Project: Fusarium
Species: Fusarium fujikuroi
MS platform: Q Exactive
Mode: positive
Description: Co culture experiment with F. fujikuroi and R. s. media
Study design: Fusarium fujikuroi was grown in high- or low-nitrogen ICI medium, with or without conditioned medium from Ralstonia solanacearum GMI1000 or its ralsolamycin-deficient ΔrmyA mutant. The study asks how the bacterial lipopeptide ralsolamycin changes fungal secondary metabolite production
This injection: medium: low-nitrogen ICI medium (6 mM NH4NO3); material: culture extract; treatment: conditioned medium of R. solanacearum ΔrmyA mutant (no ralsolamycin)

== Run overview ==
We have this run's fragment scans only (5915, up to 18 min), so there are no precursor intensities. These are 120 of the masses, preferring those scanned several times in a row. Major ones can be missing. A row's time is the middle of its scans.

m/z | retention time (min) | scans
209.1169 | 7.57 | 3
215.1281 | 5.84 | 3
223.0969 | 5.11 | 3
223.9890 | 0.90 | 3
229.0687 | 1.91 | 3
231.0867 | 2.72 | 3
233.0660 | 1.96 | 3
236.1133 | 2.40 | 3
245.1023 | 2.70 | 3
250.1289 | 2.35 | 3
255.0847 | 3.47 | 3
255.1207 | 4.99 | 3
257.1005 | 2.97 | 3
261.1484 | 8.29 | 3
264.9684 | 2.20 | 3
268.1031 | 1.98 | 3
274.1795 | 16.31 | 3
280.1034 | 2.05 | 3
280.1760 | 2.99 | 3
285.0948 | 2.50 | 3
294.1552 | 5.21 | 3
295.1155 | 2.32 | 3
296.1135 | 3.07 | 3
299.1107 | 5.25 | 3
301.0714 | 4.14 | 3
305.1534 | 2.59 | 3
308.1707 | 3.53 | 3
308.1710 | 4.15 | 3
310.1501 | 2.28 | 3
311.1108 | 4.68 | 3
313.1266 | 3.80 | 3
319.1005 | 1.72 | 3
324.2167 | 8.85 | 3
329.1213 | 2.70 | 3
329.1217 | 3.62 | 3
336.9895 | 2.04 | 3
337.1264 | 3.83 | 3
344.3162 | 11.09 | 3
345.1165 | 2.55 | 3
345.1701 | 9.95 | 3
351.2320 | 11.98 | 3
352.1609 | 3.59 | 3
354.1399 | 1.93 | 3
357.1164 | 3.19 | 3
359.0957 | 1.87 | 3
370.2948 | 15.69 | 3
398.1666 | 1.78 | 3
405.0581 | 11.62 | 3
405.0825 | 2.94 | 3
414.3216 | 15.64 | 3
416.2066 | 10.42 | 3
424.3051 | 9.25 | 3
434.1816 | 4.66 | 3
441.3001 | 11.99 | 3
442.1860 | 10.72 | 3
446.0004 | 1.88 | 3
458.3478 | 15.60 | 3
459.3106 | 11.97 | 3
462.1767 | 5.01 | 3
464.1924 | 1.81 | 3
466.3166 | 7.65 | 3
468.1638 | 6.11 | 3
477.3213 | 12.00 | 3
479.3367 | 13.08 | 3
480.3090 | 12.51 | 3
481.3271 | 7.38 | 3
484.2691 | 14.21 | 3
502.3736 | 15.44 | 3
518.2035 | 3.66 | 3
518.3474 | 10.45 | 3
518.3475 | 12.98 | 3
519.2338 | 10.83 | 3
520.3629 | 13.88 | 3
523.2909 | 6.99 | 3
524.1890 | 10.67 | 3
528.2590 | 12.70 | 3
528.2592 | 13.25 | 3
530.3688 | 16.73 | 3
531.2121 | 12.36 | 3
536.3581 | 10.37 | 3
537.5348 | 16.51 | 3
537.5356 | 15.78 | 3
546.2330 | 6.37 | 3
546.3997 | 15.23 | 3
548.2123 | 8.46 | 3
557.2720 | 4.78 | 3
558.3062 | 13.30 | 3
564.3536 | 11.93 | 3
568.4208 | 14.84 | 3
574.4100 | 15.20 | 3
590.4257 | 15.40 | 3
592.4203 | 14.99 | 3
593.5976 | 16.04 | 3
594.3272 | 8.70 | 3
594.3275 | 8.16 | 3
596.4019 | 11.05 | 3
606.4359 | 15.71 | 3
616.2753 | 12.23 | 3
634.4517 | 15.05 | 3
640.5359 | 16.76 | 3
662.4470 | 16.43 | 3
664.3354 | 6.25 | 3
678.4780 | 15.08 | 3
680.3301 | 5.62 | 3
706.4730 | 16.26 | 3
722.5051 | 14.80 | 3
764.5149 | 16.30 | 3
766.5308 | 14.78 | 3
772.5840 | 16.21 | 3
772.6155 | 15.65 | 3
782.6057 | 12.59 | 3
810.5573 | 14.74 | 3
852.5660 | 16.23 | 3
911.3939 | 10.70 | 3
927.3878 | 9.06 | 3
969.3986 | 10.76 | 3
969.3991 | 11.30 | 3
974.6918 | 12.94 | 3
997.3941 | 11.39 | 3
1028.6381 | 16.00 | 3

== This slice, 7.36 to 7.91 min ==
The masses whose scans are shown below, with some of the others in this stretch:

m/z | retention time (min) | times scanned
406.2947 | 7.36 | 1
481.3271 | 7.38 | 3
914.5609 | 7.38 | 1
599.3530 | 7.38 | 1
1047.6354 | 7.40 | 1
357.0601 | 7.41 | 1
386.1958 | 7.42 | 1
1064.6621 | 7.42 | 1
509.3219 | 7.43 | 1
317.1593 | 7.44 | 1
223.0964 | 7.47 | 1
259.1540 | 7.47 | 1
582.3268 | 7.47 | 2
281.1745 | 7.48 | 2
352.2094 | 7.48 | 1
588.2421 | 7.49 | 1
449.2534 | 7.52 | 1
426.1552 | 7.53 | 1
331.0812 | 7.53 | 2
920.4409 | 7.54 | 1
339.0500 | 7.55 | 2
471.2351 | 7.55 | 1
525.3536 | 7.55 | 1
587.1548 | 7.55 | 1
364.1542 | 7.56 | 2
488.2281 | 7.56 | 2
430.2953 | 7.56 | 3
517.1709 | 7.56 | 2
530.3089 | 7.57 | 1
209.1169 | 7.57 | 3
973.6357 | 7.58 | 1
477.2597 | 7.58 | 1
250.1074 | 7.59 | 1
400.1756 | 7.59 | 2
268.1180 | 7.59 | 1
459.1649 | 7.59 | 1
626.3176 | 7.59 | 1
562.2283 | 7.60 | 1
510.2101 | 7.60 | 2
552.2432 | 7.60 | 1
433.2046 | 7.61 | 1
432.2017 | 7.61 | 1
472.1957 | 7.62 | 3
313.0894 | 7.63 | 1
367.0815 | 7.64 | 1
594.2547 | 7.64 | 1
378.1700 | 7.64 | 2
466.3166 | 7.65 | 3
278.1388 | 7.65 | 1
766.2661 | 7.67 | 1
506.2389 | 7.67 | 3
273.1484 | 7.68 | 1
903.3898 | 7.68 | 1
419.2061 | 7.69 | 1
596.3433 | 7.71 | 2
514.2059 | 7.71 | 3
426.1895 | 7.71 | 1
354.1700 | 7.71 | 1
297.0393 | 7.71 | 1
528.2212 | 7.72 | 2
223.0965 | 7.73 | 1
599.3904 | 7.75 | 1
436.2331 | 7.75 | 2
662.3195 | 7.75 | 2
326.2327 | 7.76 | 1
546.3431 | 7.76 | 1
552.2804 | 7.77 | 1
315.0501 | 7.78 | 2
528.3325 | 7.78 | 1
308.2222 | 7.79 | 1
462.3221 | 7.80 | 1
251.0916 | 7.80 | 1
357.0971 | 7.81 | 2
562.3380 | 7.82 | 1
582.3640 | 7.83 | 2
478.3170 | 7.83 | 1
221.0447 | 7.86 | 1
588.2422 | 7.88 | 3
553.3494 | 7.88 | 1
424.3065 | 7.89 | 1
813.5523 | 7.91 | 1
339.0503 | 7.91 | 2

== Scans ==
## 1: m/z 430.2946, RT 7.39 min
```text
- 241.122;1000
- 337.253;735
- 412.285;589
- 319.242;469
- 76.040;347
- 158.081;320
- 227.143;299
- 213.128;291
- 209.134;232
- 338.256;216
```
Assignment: Composition C26H40NO4+; not identified further. Class: Steroids and steroid derivatives.
Assigned peaks:
  412.285: C26H38NO3+ (H2O lost)
  337.253: C24H33O+ (C2H7NO3 lost)
  319.242: C24H31+
  241.122: C16H17O2+
  227.143: C16H19O+
  213.128: C15H17O+
  158.081: C7H12NO3+
  76.040: C2H6NO2+

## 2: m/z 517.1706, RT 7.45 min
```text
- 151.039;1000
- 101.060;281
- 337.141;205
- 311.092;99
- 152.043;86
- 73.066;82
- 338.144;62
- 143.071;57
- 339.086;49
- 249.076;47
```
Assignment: Best ion formula, uncertain: C26H29O11+.
Assigned peaks:
  339.086: C19H15O6+
  311.092: C18H15O5+
  249.076: C13H13O5+
  151.039: C8H7O3+
  143.071: C7H11O3+
  101.060: C5H9O2+
  73.066: C4H9O+

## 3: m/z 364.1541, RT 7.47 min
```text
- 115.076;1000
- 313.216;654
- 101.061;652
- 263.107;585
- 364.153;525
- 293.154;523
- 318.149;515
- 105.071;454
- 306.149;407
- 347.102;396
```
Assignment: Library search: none. No formula scored well. Losses from the precursor: CH2O2 to 318.149. Low-mass fragments fit 115.076 C6H11O2+, 105.071 C8H9+, 101.061 C5H9O2+.

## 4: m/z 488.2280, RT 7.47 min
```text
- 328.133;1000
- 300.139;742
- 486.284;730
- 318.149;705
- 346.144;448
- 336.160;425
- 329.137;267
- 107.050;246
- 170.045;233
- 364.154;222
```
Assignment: Composition C26H34NO8+; not identified further. Another ion of the same compound would help confirm this.

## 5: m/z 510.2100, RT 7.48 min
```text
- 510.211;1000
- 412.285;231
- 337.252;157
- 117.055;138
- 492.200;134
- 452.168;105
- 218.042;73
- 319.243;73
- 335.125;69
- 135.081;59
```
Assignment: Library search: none. No formula scored well. Low-mass fragments fit 135.081 C9H11O+, 117.055 C5H9O3+.

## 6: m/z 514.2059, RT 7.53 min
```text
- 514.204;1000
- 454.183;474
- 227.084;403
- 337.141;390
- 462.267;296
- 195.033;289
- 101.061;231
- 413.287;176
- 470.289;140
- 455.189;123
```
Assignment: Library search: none. No formula scored well. Low-mass fragments fit 101.061 C5H9O2+.

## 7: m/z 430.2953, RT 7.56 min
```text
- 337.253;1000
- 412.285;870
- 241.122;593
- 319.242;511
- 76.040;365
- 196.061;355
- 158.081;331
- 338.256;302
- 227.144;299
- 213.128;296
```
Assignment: [M+H-2H2O]+ of C26H43NO6; probably glycocholic acid, CC(CCC(=O)NCC(=O)O)C1CCC2C3C(O)CC4CC(O)CCC4(C)C3CC(O)C12C or a near isomer. Class: Steroids and steroid derivatives.
Possible structures for C26H43NO6 [M+H-2H2O]+ (probability):
  glycocholic acid, CC(CCC(=O)NCC(=O)O)C1CCC2C3C(O)CC4CC(O)CCC4(C)C3CC(O)C12C 37%
  CC(CCC(=O)NCC(=O)O)C1CCC2C3(O)CCC4CC(O)CCC4(C)C3CC(O)C12C 5%
  other 58%
Assigned peaks:
  412.285: C26H38NO3+ (H2O lost)
  337.253: C24H33O+ (C2H7NO3 lost)
  319.242: C24H31+
  241.122: C16H17O2+
  227.144: C16H19O+
  213.128: C15H17O+
  196.061: C9H10NO4+
  158.081: C7H12NO3+
  76.040: C2H6NO2+

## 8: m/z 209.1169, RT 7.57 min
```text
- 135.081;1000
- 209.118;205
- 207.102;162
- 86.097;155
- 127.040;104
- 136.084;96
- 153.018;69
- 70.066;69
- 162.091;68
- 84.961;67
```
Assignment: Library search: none. No formula scored well. Low-mass fragments fit 135.081 C9H11O+, 127.040 C6H7O3+, 86.097 C5H12N+.

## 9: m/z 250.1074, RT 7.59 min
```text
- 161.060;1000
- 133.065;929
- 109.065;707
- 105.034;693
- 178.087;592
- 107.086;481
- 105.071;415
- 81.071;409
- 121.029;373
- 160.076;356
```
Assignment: Composition C13H16NO4+; not identified further.
Assigned peaks:
  178.087: C10H12NO2+ (C3H4O2 lost)
  161.060: C10H9O2+ (C3H7NO2 lost)
  160.076: C10H10NO+ (C3H6O3 lost)
  133.065: C9H9O+
  121.029: C7H5O2+
  109.065: C7H9O+
  107.086: C8H11+
  105.071: C8H9+
  105.034: C7H5O+
  81.071: C6H9+

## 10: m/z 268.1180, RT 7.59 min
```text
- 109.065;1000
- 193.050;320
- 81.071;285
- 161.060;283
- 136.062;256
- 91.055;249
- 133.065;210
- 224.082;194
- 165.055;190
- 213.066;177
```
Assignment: Best ion formula, uncertain: C13H18NO5+.
Assigned peaks:
  193.050: C10H9O4+ (C3H9NO lost)
  165.055: C9H9O3+
  161.060: C10H9O2+
  133.065: C9H9O+
  109.065: C7H9O+
  91.055: C7H7+
  81.071: C6H9+

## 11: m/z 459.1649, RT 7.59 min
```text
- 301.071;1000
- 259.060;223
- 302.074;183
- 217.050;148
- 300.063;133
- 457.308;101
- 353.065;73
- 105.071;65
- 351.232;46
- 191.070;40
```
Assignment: C24H27O9+; most likely C24H26O9 as [M+H]+. No structure assigned.
Assigned peaks:
  301.071: C16H13O6+
  300.063: C16H12O6+•
  259.060: C14H11O5+
  217.050: C12H9O4+
  105.071: C8H9+

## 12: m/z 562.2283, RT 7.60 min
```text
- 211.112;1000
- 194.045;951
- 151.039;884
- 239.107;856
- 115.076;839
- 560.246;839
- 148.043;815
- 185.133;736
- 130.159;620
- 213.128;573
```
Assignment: Best ion formula, uncertain: C28H36NO11+.
Assigned peaks:
  239.107: C16H15O2+
  213.128: C15H17O+
  211.112: C15H15O+
  194.045: C9H8NO4+
  185.133: C14H17+
  151.039: C8H7O3+
  130.159: C8H20N+
  115.076: C6H11O2+

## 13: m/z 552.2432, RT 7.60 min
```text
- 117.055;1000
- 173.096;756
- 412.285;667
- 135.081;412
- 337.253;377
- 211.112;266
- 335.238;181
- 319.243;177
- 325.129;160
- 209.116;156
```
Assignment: Composition C27H38NO11+; not identified further.
Assigned peaks:
  337.253: C24H33O+
  335.238: C24H31O+
  325.129: C16H21O7+
  319.243: C24H31+
  211.112: C15H15O+
  173.096: C12H13O+
  135.081: C9H11O+
  117.055: C5H9O3+

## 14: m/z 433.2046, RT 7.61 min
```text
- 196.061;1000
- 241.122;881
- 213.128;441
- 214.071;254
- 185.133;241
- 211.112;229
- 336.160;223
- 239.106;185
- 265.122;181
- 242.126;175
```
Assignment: Probably not a sample metabolite as such: calcium adduct ion, CaC14H37N2O10+.

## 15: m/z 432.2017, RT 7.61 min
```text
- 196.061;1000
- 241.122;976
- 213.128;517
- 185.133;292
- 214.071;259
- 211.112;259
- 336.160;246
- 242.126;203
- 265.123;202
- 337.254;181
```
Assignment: Probably not a sample metabolite as such: calcium adduct ion, CaC17H34N3O7+.

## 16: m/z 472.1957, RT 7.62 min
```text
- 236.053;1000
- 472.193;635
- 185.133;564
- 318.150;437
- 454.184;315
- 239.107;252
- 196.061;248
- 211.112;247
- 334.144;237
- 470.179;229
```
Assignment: Best ion formula, uncertain: C25H30NO8+. A better scan would help confirm this.
Assigned peaks:
  334.144: C21H20NO3+
  318.150: C21H20NO2+
  239.107: C16H15O2+
  211.112: C15H15O+
  196.061: C9H10NO4+
  185.133: C14H17+

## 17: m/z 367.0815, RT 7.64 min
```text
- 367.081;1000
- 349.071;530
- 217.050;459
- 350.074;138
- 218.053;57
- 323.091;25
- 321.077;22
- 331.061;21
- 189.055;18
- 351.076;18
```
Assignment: Formula only (level 4): ion C20H15O7+; adduct uncertain.
Assigned peaks:
  367.081: C20H15O7+ (precursor)
  349.071: C20H13O6+ (H2O lost)
  323.091: C19H15O5+ (CO2 lost)
  321.077: C19H13O5+ (CH2O2 lost)
  217.050: C12H9O4+

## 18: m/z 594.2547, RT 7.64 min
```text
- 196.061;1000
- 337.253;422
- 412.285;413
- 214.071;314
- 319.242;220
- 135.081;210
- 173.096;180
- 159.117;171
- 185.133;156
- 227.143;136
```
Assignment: C29H40NO12+; most likely C29H39NO12 as [M+H]+. No structure assigned.
Assigned peaks:
  337.253: C24H33O+
  319.242: C24H31+
  227.143: C16H19O+
  214.071: C9H12NO5+
  196.061: C9H10NO4+
  185.133: C14H17+
  173.096: C12H13O+
  159.117: C12H15+
  135.081: C9H11O+

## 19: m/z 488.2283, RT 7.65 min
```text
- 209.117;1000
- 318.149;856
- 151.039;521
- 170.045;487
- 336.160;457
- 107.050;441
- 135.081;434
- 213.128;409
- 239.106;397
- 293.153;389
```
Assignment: Best ion formula, uncertain: C26H34NO8+. Another ion of the same compound would help confirm this.
Assigned peaks:
  336.160: C21H22NO3+
  293.153: C20H21O2+
  239.106: C16H15O2+
  213.128: C15H17O+
  209.117: C12H17O3+
  170.045: C7H8NO4+
  151.039: C8H7O3+
  135.081: C9H11O+
  107.050: C7H7O+

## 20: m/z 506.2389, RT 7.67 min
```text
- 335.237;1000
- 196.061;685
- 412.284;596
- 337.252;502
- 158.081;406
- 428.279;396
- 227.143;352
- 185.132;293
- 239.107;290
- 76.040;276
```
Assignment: C26H36NO9+; most likely C26H35NO9 as [M+H]+. No structure assigned.
Assigned peaks:
  337.252: C24H33O+
  335.237: C24H31O+
  239.107: C16H15O2+
  196.061: C9H10NO4+
  185.132: C14H17+
  158.081: C7H12NO3+
  76.040: C2H6NO2+

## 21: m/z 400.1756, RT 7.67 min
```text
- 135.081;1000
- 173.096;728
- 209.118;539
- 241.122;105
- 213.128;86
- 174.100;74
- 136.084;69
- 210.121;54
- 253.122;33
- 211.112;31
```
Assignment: Best ion formula, uncertain: C22H26NO6+. A better scan would help confirm this.
Assigned peaks:
  241.122: C16H17O2+
  213.128: C15H17O+
  209.118: C12H17O3+
  173.096: C12H13O+
  135.081: C9H11O+

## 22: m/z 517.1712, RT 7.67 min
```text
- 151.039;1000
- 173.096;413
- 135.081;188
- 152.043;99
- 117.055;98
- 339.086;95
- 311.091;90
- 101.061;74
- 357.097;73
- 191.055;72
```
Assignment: Best ion formula, uncertain: C26H29O11+.
Assigned peaks:
  357.097: C19H17O7+
  339.086: C19H15O6+
  311.091: C18H15O5+
  191.055: C7H11O6+
  173.096: C12H13O+
  151.039: C8H7O3+
  135.081: C9H11O+
  117.055: C5H9O3+
  101.061: C5H9O2+

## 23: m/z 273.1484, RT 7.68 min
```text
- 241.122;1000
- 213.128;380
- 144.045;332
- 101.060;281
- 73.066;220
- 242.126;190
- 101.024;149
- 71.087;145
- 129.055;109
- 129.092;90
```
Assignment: Composition C17H21O3+; not identified further.
Assigned peaks:
  241.122: C16H17O2+ (CH4O lost)
  213.128: C15H17O+ (C2H4O2 lost)
  129.092: C7H13O2+
  129.055: C6H9O3+
  101.060: C5H9O2+
  101.024: C4H5O3+
  73.066: C4H9O+
  71.087: C5H11+

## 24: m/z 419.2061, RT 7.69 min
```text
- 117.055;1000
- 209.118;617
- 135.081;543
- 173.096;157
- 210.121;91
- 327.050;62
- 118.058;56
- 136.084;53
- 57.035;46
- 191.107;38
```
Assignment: C23H31O7+; most likely C23H30O7 as [M+H]+. No structure assigned. Class: Benzene and substituted derivatives.
Possible structures for C23H30O7 [M+H]+ (probability):
  CC(=O)OCC(O)COc1ccc(C(C)(C)c2ccc(OCC(O)CO)cc2)cc1 (in silico) 14%
  CC(=O)OC(CO)COc1ccc(C(C)(C)c2ccc(OCC(O)CO)cc2)cc1 (in silico) 5%
  other 81%
Assigned peaks:
  209.118: C12H17O3+
  173.096: C12H13O+
  135.081: C9H11O+
  117.055: C5H9O3+
  57.035: C3H5O+

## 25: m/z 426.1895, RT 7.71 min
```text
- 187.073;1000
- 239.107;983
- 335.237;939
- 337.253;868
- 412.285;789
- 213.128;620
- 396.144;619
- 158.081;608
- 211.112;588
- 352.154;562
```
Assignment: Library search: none. No formula scored well.

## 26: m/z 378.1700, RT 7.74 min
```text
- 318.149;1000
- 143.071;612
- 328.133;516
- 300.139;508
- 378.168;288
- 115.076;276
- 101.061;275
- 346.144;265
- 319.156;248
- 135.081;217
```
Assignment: Best ion formula, uncertain: C23H24NO4+.
Assigned peaks:
  378.168: C23H24NO4+ (precursor)
  346.144: C22H20NO3+ (CH4O lost)
  328.133: C22H18NO2+
  318.149: C21H20NO2+ (C2H4O2 lost)
  300.139: C21H18NO+ (C2H6O3 lost)
  143.071: C7H11O3+
  135.081: C9H11O+
  115.076: C6H11O2+
  101.061: C5H9O2+

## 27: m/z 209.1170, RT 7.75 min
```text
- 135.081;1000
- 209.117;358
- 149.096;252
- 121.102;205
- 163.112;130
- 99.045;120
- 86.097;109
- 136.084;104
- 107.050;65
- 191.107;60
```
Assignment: Precursor ion composition C12H17O3+; no structure assigned.
Assigned peaks:
  209.117: C12H17O3+ (precursor)
  191.107: C12H15O2+ (H2O lost)
  163.112: C11H15O+ (CH2O2 lost)
  149.096: C10H13O+ (C2H4O2 lost)
  135.081: C9H11O+ (C3H6O2 lost)
  121.102: C9H13+ (C3H4O3 lost)
  107.050: C7H7O+
  99.045: C5H7O2+

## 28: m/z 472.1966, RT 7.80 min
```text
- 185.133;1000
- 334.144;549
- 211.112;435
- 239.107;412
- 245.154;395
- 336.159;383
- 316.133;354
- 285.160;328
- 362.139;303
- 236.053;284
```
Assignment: C25H30NO8+; most likely C25H29NO8 as [M+H]+. No structure assigned.
Assigned peaks:
  362.139: C22H20NO4+
  336.159: C21H22NO3+
  334.144: C21H20NO3+
  245.154: C16H21O2+
  239.107: C16H15O2+
  211.112: C15H15O+
  185.133: C14H17+

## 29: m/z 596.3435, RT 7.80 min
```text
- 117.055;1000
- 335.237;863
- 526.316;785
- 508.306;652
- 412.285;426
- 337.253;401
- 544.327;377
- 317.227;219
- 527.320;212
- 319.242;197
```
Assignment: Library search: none. No formula scored well. Low-mass fragments fit 117.055 C5H9O3+.

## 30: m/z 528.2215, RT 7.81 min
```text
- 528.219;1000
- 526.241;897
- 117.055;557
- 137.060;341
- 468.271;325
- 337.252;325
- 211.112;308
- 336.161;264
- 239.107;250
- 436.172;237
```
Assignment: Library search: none. No formula scored well. Low-mass fragments fit 117.055 C5H9O3+.

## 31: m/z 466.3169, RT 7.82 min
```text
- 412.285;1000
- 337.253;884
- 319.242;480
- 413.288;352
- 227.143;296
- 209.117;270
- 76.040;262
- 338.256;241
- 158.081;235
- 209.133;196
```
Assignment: Formula C26H43NO6, ion [M+H]+. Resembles glycocholic acid (CC(CCC(=O)NCC(=O)O)C1CCC2C3C(O)CC4CC(O)CCC4(C)C3CC(O)C12C) but not peak for peak; possibly an isomer. Belongs to Lipids and lipid-like molecules / Steroids and steroid derivatives.
Assigned peaks:
  412.285: C26H38NO3+ (3 H2O lost)
  337.253: C24H33O+
  319.242: C24H31+
  227.143: C16H19O+
  209.133: C16H17+
  158.081: C7H12NO3+
  76.040: C2H6NO2+

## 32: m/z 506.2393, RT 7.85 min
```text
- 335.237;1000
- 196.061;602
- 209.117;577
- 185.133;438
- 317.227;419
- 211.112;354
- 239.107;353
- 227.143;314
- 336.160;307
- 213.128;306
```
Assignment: C26H36NO9+; most likely C26H35NO9 as [M+H]+. No structure assigned.
Assigned peaks:
  335.237: C24H31O+
  317.227: C24H29+
  239.107: C16H15O2+
  213.128: C15H17O+
  211.112: C15H15O+
  209.117: C12H17O3+
  196.061: C9H10NO4+
  185.133: C14H17+

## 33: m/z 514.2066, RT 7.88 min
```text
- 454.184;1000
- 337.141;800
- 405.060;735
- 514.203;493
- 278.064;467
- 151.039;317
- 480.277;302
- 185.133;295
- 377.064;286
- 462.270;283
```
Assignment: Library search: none. No formula scored well.

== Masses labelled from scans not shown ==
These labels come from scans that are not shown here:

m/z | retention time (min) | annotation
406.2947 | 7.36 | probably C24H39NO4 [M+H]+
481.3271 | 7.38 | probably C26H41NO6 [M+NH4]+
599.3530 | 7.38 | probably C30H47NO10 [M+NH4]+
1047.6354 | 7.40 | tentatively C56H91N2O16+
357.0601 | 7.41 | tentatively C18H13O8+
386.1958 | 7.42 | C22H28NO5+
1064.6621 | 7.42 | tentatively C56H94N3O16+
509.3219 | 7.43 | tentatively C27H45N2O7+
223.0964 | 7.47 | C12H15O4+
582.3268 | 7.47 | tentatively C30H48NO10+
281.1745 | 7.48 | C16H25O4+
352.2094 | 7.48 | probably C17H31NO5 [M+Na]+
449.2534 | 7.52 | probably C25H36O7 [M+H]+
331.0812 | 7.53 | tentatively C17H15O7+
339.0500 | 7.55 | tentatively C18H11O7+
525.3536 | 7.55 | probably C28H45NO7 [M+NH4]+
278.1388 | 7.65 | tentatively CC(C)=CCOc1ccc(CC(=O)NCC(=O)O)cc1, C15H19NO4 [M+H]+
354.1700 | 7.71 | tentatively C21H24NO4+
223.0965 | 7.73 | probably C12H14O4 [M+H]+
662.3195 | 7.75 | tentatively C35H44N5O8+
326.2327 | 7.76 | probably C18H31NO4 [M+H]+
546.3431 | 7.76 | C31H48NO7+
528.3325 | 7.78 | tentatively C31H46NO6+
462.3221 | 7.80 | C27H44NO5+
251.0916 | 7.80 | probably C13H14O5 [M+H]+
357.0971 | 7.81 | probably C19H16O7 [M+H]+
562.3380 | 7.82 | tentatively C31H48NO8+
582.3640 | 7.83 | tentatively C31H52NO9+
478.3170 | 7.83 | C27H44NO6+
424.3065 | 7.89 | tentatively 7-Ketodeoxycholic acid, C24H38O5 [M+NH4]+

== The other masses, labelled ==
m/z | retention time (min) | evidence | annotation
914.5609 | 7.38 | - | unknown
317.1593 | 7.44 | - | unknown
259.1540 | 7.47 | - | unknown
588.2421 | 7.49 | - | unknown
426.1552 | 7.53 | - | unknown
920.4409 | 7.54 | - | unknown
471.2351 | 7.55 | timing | probably [M+Na]+ of the molecule that gives 449.2534 (C25H36O7)
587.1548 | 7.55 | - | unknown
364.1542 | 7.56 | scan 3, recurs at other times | unknown (perhaps background, or a peak's tail)
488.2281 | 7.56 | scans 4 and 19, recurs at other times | probably C26H34NO8+ (perhaps background, or a peak's tail)
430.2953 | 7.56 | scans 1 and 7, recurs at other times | likely glycocholic acid or an isomer, C26H43NO6 [M+H-2H2O]+ (perhaps background, or a peak's tail)
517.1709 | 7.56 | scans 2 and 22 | tentatively C26H29O11+
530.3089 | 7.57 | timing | probably [M+Na]+ of the molecule that gives 525.3536 (C28H45NO7)
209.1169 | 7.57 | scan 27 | C12H17O3+
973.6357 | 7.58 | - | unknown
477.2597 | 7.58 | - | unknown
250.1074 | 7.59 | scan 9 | C13H16NO4+
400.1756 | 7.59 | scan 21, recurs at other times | tentatively C22H26NO6+ (perhaps background, or a peak's tail)
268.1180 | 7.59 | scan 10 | tentatively C13H18NO5+
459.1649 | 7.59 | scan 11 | probably C24H26O9 [M+H]+
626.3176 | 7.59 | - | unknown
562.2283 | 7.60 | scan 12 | tentatively C28H36NO11+
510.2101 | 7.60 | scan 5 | unknown
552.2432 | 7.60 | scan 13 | C27H38NO11+
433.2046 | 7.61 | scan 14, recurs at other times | probably a calcium adduct ion (perhaps background, or a peak's tail)
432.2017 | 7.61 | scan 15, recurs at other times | probably a calcium adduct ion (perhaps background, or a peak's tail)
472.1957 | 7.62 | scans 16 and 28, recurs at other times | probably C25H29NO8 [M+H]+ (perhaps background, or a peak's tail)
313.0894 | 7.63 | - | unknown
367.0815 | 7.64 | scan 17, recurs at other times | C20H15O7+ (perhaps background, or a peak's tail)
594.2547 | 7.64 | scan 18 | probably C29H39NO12 [M+H]+
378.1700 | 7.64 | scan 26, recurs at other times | tentatively C23H24NO4+ (perhaps background, or a peak's tail)
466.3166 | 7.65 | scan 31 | tentatively glycocholic acid or an isomer, C26H43NO6 [M+H]+
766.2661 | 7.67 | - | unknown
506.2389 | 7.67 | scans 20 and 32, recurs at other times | probably C26H35NO9 [M+H]+ (perhaps background, or a peak's tail)
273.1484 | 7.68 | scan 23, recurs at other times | C17H21O3+ (perhaps background, or a peak's tail)
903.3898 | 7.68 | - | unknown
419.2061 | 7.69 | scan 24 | probably C23H30O7 [M+H]+
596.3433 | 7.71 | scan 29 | unknown
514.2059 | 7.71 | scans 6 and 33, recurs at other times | unknown (perhaps background, or a peak's tail)
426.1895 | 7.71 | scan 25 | unknown
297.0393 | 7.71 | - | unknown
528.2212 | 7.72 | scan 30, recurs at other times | unknown (perhaps background, or a peak's tail)
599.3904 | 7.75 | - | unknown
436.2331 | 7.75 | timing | probably [M+NH4]+ of the molecule that gives 419.2061 (C23H30O7)
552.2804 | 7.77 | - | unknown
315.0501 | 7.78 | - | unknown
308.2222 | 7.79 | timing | probably [M+H-H2O]+ of the molecule that gives 326.2327 (C18H31NO4)
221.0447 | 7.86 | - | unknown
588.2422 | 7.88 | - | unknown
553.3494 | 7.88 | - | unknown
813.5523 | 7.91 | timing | probably [2M+H]+ of the molecule that gives 424.3065 (tentatively 7-Ketodeoxycholic acid)
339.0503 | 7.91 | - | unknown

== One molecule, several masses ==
- At 7.52 min, 2 masses probably come from one molecule, C25H36O7: 449.2534 [M+H]+ and 471.2351 [M+Na]+.
- At 7.55 min, 2 masses probably come from one molecule, C28H45NO7: 525.3536 [M+NH4]+ and 530.3089 [M+Na]+.
- At 7.69 min, 2 masses probably come from one molecule, C23H30O7: 419.2061 [M+H]+ and 436.2331 [M+NH4]+.
- At 7.76 min, 2 masses probably come from one molecule, C18H31NO4: 326.2327 [M+H]+ and 308.2222 [M+H-H2O]+.
- At 7.89 min, 2 masses probably come from one molecule, tentatively 7-Ketodeoxycholic acid (C24H38O5): 424.3065 [M+NH4]+ and 813.5523 [2M+H]+.